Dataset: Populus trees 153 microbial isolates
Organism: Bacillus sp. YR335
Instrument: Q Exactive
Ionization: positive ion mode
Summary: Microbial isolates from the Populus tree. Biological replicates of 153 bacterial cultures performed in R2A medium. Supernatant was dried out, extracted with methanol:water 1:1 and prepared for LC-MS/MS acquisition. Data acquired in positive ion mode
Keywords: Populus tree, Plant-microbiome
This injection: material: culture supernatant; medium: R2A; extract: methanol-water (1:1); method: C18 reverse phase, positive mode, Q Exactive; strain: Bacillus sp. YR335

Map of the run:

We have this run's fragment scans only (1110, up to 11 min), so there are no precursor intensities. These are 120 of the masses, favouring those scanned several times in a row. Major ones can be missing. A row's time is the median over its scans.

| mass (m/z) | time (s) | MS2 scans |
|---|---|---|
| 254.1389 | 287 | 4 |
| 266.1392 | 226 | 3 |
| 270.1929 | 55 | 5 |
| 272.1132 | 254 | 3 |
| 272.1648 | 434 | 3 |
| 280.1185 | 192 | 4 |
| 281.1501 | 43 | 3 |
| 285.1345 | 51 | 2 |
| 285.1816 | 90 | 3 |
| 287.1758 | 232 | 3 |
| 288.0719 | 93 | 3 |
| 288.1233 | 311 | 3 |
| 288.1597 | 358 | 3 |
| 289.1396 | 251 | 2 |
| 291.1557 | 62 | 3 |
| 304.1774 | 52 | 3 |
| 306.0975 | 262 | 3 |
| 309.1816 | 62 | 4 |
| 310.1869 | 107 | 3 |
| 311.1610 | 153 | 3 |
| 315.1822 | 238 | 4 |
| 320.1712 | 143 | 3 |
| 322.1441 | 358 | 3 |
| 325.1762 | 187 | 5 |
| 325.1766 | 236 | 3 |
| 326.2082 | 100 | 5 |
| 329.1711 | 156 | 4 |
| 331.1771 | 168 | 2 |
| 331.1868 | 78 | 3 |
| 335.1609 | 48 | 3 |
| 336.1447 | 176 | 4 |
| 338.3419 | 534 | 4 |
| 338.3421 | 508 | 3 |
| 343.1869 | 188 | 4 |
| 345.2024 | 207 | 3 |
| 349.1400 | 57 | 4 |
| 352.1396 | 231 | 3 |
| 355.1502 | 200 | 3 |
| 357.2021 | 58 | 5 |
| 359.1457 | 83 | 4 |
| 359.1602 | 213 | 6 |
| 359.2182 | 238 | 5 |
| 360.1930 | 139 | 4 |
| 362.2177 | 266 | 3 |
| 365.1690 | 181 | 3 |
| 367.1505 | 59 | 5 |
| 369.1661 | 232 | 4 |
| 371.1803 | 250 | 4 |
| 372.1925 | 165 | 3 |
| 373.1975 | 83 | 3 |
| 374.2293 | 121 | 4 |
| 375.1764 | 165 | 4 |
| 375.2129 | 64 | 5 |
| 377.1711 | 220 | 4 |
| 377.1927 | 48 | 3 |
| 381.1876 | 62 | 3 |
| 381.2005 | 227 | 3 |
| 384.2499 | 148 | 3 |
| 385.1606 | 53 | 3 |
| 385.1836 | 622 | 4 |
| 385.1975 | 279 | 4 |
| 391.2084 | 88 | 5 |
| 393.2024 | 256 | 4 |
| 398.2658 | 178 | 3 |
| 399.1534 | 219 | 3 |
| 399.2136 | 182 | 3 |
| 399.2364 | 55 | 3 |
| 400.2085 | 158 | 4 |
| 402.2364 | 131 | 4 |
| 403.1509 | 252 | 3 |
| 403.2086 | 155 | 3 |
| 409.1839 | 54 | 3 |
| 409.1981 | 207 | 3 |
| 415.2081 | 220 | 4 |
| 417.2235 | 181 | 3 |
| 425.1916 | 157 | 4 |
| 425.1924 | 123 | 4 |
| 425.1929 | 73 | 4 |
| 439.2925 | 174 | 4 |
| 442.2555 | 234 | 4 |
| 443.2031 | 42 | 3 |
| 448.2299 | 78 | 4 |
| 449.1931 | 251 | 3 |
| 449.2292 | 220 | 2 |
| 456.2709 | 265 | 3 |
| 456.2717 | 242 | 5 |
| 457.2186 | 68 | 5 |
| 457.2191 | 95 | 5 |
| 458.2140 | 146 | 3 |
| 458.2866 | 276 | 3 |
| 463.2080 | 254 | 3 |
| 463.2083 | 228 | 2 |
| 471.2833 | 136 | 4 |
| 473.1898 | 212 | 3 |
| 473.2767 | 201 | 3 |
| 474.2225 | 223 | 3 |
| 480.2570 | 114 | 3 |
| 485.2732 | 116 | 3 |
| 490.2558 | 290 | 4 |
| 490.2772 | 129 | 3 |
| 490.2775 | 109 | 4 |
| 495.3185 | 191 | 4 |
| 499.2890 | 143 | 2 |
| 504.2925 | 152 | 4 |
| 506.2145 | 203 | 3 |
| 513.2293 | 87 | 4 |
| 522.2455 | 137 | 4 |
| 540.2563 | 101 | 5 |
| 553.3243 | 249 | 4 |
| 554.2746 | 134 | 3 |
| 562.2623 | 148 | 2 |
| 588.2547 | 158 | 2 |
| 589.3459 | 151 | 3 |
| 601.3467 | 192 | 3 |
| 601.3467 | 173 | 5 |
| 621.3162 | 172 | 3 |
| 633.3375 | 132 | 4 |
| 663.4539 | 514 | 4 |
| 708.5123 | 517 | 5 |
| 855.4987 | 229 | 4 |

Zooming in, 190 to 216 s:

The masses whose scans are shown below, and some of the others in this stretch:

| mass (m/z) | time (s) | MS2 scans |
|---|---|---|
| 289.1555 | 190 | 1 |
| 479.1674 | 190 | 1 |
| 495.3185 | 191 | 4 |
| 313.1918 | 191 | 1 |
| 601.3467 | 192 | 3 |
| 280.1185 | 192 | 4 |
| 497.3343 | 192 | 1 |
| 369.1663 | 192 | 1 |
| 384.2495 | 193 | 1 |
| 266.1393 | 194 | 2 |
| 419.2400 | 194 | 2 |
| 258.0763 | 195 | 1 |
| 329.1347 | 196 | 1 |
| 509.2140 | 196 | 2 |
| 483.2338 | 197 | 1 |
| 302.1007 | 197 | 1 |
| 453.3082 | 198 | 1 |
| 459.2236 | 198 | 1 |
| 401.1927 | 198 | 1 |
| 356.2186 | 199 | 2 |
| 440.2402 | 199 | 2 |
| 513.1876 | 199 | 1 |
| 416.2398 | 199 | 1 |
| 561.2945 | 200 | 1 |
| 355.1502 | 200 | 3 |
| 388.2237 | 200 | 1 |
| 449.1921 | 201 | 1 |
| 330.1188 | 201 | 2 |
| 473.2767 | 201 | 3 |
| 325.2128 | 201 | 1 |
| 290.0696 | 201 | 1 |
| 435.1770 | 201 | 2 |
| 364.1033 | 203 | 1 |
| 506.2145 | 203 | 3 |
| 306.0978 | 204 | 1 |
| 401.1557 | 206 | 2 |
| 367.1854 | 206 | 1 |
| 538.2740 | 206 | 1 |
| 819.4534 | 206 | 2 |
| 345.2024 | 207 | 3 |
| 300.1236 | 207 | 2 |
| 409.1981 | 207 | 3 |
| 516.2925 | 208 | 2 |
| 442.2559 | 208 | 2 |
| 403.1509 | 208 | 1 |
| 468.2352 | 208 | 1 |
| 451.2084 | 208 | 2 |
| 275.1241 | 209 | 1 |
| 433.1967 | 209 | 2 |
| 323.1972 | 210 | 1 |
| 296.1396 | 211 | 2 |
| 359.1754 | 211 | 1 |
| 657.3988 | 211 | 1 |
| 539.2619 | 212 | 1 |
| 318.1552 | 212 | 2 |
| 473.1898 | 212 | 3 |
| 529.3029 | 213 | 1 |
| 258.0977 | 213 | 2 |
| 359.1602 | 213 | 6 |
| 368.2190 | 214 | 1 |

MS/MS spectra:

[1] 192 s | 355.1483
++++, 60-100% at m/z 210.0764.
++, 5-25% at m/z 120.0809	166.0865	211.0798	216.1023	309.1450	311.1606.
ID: Assigned ions: 210.0764 C10H12NO4+, 166.0865 C9H12NO2+. Likely formula C16H22N2O7 ([M+H]+, ion C16H23N2O7+). Likely class: Carboxylic acids and derivatives.

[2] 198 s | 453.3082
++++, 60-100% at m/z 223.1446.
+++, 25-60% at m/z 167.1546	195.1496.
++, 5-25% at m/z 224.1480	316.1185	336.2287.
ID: Assigned ions: 336.2287 C18H30N3O3+, 223.1446 C12H19N2O2+, 195.1496 C11H19N2O+, 167.1546 C10H19N2+. Likely formula C23H40N4O5 ([M+H]+, ion C23H41N4O5+).

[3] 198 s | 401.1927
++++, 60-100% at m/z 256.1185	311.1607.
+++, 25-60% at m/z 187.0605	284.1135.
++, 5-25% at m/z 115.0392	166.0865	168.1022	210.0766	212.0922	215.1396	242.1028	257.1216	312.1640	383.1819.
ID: Likely formula C18H28N2O8 ([M+H]+, ion C18H29N2O8+). Likely class: Carboxylic acids and derivatives.

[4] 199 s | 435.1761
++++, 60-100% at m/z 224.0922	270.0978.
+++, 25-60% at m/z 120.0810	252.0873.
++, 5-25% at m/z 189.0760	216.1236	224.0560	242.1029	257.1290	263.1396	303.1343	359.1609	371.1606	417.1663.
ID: Peaks explained: 270.0978 C12H16NO6+, 224.0922 C11H14NO4+. Likely formula C21H26N2O8 ([M+H]+, ion C21H27N2O8+). Likely class: Carboxylic acids and derivatives.

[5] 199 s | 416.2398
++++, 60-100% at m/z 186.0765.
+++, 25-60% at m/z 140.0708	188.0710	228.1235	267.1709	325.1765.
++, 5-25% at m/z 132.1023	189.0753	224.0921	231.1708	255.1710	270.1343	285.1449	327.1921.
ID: Assigned ions: 267.1709 C14H23N2O3+, 228.1235 C11H18NO4+, 188.0710 C11H10NO2+, 186.0765 C8H12NO4+. Best ion formula, uncertain: C19H34N3O7+.

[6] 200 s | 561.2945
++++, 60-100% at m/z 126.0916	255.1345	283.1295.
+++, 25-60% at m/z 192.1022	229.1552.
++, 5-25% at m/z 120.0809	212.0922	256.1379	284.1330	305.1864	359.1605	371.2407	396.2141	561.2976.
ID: Small ions: 126.0916 C7H12NO+.

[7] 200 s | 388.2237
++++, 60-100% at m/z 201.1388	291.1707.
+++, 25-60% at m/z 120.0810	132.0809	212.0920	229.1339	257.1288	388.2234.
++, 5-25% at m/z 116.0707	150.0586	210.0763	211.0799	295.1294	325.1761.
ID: Assigned product ions: 291.1707 C16H23N2O3+, 201.1388 C13H17N2+. Likely formula C21H29N3O4 ([M+H]+, ion C21H30N3O4+). Likely class: Carboxylic acids and derivatives.

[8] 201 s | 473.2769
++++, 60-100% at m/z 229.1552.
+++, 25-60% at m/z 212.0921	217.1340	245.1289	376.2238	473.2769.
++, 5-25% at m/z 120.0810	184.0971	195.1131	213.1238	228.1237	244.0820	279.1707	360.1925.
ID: Likely formula C25H36N4O5 ([M+H]+, ion C25H37N4O5+). This scan alone may not settle the call.
Structure candidates for C25H36N4O5 [M+H]+, most likely first: 14% CCC(C)C(NC(=O)C1CCCN1C(=O)C(Cc1ccccc1)NC(=O)C1CCCN1)C(=O)O (in silico); 86% other

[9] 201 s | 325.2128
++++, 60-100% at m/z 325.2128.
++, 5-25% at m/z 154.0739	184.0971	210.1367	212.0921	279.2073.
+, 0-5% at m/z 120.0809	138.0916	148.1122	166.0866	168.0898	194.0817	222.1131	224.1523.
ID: Assigned ions: 279.2073 C16H27N2O2+, 212.0921 C10H14NO4+, 184.0971 C9H14NO3+, 166.0866 C9H12NO2+, 148.1122 C10H14N+, 138.0916 C8H12NO+. The ion is C17H29N2O4+. Likely class: Carboxylic acids and derivatives.

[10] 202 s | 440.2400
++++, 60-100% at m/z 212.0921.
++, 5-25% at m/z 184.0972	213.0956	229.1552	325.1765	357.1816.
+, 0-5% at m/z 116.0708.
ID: Assigned ions: 325.1765 C16H25N2O5+, 229.1552 C11H21N2O3+, 212.0921 C10H14NO4+. Likely formula C21H33N3O7 ([M+H]+, ion C21H34N3O7+).

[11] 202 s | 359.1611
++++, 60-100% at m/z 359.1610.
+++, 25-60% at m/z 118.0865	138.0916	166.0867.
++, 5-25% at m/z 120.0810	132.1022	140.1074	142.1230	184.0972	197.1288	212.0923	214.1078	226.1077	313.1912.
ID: Fragments: 166.0867 C9H12NO2+, 138.0916 C8H12NO+, 118.0865 C5H12NO2+. Best ion formula, uncertain: C19H23N2O5+.

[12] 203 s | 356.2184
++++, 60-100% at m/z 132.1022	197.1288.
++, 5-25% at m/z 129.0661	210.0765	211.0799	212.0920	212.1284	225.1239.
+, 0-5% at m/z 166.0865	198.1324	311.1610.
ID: Peaks explained: 210.0765 C10H12NO4+, 197.1288 C10H17N2O2+, 132.1022 C6H14NO2+. Likely formula C17H29N3O5 ([M+H]+, ion C17H30N3O5+).

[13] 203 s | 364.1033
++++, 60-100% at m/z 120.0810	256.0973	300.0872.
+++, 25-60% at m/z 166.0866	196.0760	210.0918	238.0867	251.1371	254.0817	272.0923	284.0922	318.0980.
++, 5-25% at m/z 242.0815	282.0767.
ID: Peaks explained: 300.0872 C16H14NO5+, 272.0923 C15H14NO4+, 256.0973 C15H14NO3+. The ion is C17H18NO8+. Likely class: Carboxylic acids and derivatives.

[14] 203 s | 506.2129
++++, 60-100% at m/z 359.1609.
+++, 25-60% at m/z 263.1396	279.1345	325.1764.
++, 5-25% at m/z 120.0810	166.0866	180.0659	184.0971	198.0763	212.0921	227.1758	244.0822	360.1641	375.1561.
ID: Fragment formulas: 359.1609 C19H23N2O5+, 325.1764 C16H25N2O5+. Best ion formula, uncertain: C24H32N3O9+.

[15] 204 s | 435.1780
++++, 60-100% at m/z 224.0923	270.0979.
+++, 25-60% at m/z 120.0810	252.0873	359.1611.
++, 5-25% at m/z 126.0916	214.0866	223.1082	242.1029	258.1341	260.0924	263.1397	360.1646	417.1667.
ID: Likely formula C21H26N2O8 ([M+H]+, ion C21H27N2O8+). Likely class: Carboxylic acids and derivatives.

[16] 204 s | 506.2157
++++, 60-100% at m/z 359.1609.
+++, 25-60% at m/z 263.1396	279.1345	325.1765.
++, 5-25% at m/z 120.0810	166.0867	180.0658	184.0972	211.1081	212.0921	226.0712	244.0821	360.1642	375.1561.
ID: Fragment formulas: 359.1609 C19H23N2O5+, 263.1396 C14H19N2O3+. Best ion formula, uncertain: C24H32N3O9+.

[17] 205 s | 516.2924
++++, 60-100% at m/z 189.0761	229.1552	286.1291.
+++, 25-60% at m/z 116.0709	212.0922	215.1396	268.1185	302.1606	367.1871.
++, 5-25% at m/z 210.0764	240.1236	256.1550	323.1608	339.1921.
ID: Fragments: 286.1291 C13H20NO6+, 229.1552 C11H21N2O3+, 189.0761 C8H13O5+. Likely formula C24H41N3O9 ([M+H]+, ion C24H42N3O9+).

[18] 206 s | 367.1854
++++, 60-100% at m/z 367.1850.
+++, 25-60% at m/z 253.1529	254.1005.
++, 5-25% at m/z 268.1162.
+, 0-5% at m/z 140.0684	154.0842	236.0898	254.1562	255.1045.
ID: Assigned ions: 268.1162 C11H19NNaO5+, 254.1005 C10H17NNaO5+, 253.1529 C11H22N2NaO3+, 154.0842 C6H13NNaO2+. Likely formula C16H28N2O6 ([M+Na]+, ion C16H28N2NaO6+). Likely class: Carboxylic acids and derivatives.
Structure candidates for C16H28N2O6 [M+Na]+, most likely first: 7% CC(C)CC(NC(=O)CCCC(=O)O)C(=O)NC(C(=O)O)C(C)C (in silico); 3% CC(C)CC(NC(=O)C(NC(=O)CCCC(=O)O)C(C)C)C(=O)O (in silico); 90% other

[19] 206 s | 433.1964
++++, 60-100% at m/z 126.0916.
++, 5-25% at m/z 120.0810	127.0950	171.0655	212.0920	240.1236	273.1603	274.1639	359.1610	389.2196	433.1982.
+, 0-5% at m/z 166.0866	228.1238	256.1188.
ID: Peaks explained: 359.1610 C19H23N2O5+, 273.1603 C16H21N2O2+, 171.0655 C8H11O4+, 126.0916 C7H12NO+. Best ion formula, uncertain: C22H29N2O7+.

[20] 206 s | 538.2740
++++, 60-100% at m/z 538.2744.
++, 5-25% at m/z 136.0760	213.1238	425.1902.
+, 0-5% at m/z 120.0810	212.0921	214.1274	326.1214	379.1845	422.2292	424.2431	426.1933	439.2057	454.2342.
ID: Elutes with scan 17, and the two masses fit one molecule, C24H41N3O9, as [M+H]+ there and [M+Na]+ here. Without that clue: Best ion formula, uncertain: C26H40N3O9+. This scan alone may not settle the call.

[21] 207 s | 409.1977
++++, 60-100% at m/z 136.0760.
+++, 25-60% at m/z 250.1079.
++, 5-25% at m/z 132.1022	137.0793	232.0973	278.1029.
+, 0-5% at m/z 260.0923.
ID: Peaks explained: 278.1029 C14H16NO5+, 250.1079 C13H16NO4+, 232.0973 C13H14NO3+, 136.0760 C8H10NO+. Likely formula C20H28N2O7 ([M+H]+, ion C20H29N2O7+). Likely class: Carboxylic acids and derivatives.

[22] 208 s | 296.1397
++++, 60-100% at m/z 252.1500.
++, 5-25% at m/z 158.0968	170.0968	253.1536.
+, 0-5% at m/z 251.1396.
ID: Fragment formulas: 252.1500 C16H18N3+, 170.0968 C12H12N+, 158.0968 C11H12N+. Best ion formula, uncertain: C17H18N3O2+.

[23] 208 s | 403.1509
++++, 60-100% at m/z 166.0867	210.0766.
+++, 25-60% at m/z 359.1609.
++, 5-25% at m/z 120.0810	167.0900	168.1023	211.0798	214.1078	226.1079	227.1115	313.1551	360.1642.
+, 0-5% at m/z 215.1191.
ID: Assigned product ions: 210.0766 C10H12NO4+, 166.0867 C9H12NO2+. Likely formula C20H22N2O7 ([M+H]+, ion C20H23N2O7+). Likely class: Carboxylic acids and derivatives.

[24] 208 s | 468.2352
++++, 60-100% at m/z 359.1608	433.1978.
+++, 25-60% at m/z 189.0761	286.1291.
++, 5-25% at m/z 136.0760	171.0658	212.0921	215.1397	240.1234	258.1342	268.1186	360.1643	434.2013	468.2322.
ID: Peaks explained: 433.1978 C22H29N2O7+, 359.1608 C19H23N2O5+. Likely formula C22H30N2O8 ([M+NH4]+, ion C22H34N3O8+). Likely class: Carboxylic acids and derivatives.

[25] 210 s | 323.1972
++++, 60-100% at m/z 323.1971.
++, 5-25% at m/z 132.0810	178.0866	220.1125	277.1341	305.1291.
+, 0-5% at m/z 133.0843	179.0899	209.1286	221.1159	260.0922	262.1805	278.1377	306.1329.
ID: Formula candidates: C17H27N2O4+, score 0.44. Small ions: 132.0810 C9H10N+.

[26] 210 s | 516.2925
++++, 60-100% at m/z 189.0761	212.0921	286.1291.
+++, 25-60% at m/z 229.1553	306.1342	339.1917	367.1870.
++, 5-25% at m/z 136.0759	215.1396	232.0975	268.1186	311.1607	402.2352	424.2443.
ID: Peaks explained: 286.1291 C13H20NO6+, 189.0761 C8H13O5+. Likely formula C24H41N3O9 ([M+H]+, ion C24H42N3O9+).

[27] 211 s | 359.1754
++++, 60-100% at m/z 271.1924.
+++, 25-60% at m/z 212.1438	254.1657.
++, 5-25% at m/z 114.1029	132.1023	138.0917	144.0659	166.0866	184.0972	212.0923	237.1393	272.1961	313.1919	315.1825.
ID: Small ions: 166.0866 C9H12NO2+, 144.0659 C6H10NO3+, 138.0917 C8H12NO+, 132.1023 C6H14NO2+, 114.1029 C5H12N3+.

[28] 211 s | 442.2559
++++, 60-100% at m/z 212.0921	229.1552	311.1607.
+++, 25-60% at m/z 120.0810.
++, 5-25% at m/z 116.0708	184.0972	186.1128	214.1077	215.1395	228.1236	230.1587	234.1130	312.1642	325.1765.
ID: Assigned ions: 229.1552 C11H21N2O3+, 212.0921 C10H14NO4+. Likely formula C21H35N3O7 ([M+H]+, ion C21H36N3O7+).

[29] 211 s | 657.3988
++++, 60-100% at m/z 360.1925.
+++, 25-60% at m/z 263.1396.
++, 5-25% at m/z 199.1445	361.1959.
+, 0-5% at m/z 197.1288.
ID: Fragments: 360.1925 C19H26N3O4+, 263.1396 C14H19N2O3+, 199.1445 C10H19N2O2+, 197.1288 C10H17N2O2+. [M+H]+ of C34H52N6O7; probably CC(C)C(N)C(=O)NC(C(=O)NC(C(=O)N1CCCC1C(=O)N1CCCC1C(=O)NC(Cc1ccccc1)C(=O)O)C(C)C)C(C)C or a near isomer. Likely class: Polypeptides.

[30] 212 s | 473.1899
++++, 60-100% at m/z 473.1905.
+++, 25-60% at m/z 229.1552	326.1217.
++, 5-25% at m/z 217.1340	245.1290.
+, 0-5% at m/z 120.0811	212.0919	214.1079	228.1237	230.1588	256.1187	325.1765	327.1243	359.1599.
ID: Appears at about the same time as scan 24, and the two masses fit one molecule, C22H30N2O8, as [M+NH4]+ there and [M+Na]+ here. That would make the ion C22H30N2NaO8+.

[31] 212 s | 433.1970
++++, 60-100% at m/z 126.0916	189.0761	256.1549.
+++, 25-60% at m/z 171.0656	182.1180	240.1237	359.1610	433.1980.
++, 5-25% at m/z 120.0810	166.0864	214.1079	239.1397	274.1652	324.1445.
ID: Appears at about the same time as scan 24, and the two masses fit one molecule, C22H30N2O8, as [M+NH4]+ there and [M+H-H2O]+ here. The ion is then C22H29N2O7+.

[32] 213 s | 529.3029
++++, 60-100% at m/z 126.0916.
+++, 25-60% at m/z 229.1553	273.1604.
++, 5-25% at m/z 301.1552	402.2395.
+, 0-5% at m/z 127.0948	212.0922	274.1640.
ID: Best ion formula, uncertain: C28H41N4O6+. Another ion of the same compound would help confirm this.

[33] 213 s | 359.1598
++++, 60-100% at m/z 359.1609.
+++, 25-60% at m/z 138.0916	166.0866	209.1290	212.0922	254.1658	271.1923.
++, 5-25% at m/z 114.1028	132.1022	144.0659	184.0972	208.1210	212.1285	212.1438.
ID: Likely formula C19H22N2O5 ([M+H]+, ion C19H23N2O5+). This scan alone may not settle the call.

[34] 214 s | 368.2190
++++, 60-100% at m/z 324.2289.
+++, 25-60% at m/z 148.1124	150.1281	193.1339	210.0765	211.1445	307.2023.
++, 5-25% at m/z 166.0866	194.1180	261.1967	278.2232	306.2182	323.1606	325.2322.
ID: Formula candidates: C18H30N3O5+, score 0.12. Neutral losses: CO2 to 324.2289, C2H7N to 323.1606. Small ions: 166.0866 C9H12NO2+, 150.1281 C10H16N+, 148.1124 C10H14N+.

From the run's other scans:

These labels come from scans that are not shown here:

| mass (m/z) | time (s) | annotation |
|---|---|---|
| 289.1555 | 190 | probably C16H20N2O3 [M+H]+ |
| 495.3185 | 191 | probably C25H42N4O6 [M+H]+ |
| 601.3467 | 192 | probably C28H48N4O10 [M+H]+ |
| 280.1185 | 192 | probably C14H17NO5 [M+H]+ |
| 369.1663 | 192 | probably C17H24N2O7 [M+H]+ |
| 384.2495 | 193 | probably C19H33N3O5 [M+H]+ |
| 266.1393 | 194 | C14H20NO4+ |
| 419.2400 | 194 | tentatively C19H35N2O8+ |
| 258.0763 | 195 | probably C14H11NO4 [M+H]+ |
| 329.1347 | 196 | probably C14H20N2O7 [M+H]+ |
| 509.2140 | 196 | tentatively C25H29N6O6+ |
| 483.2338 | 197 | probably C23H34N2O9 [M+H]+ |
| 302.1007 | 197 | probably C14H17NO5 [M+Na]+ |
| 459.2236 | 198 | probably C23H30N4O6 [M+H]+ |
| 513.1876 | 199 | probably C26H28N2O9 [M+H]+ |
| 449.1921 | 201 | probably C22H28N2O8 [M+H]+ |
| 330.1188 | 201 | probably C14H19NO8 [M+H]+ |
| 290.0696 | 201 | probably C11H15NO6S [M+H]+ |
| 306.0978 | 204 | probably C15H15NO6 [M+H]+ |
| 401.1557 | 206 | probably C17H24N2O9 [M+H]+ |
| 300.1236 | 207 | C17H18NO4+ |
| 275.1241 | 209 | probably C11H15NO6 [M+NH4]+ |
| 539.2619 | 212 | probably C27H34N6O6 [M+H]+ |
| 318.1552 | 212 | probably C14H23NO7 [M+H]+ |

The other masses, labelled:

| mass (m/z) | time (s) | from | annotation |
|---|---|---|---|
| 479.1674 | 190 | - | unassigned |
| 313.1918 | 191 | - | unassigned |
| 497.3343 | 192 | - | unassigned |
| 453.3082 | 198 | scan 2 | probably C23H40N4O5 [M+H]+ |
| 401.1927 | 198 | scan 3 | probably C18H28N2O8 [M+H]+ |
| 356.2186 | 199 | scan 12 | probably C17H29N3O5 [M+H]+ |
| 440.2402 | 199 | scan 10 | probably C21H33N3O7 [M+H]+ |
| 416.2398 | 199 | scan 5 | tentatively C19H34N3O7+ |
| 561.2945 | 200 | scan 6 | unassigned |
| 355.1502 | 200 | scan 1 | probably C16H22N2O7 [M+H]+ |
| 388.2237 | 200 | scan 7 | probably C21H29N3O4 [M+H]+ |
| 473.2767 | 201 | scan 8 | probably C25H36N4O5 [M+H]+ |
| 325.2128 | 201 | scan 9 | C17H29N2O4+ |
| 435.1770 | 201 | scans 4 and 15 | probably C21H26N2O8 [M+H]+ |
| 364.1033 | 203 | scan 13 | C17H18NO8+ |
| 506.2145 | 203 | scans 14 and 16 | tentatively C24H32N3O9+ |
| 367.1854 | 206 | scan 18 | probably C16H28N2O6 [M+Na]+ |
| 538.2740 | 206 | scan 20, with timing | tentatively C26H40N3O9+, though it may just be [M+Na]+ of the molecule that gives 516.2925 (C24H41N3O9) |
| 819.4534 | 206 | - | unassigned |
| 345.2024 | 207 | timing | probably [M+H]+ of the molecule that gives 367.1854 (C16H28N2O6) |
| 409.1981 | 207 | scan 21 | probably C20H28N2O7 [M+H]+ |
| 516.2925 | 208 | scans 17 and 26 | probably C24H41N3O9 [M+H]+ |
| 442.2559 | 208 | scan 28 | probably C21H35N3O7 [M+H]+ |
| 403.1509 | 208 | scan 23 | probably C20H22N2O7 [M+H]+ |
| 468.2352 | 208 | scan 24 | probably C22H30N2O8 [M+NH4]+ |
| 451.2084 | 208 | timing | probably [M+H]+ of the molecule that gives 468.2352 (C22H30N2O8) |
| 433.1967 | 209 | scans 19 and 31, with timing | probably [M+H-H2O]+ of the molecule that gives 468.2352 (C22H30N2O8) |
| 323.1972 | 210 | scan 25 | unassigned |
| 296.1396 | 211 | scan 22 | tentatively C17H18N3O2+ |
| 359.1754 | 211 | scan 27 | unassigned |
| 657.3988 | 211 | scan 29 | likely CC(C)C(N)C(=O)NC(C(=O)NC(C(=O)N1CCCC1C(=O)N1CCCC1C(=O)NC(Cc1ccccc1)C(=O)O)C(C)C)C(C)C or an isomer, C34H52N6O7 [M+H]+ |
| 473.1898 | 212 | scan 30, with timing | probably [M+Na]+ of the molecule that gives 468.2352 (C22H30N2O8) |
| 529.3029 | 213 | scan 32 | tentatively C28H41N4O6+ |
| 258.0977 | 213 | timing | probably [M+H]+ of the molecule that gives 275.1241 (C11H15NO6) |
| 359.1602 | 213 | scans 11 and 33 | probably C19H22N2O5 [M+H]+ |
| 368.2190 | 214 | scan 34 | unassigned |

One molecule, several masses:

- At 206 s, 2 masses probably come from one molecule, C16H28N2O6: 367.1854 [M+Na]+ and 345.2024 [M+H]+.
- At 208 s, 4 masses probably come from one molecule, C22H30N2O8: 468.2352 [M+NH4]+, 451.2084 [M+H]+, 473.1898 [M+Na]+ and 433.1967 [M+H-H2O]+.
- At 209 s, 2 masses probably come from one molecule, C11H15NO6: 275.1241 [M+NH4]+ and 258.0977 [M+H]+.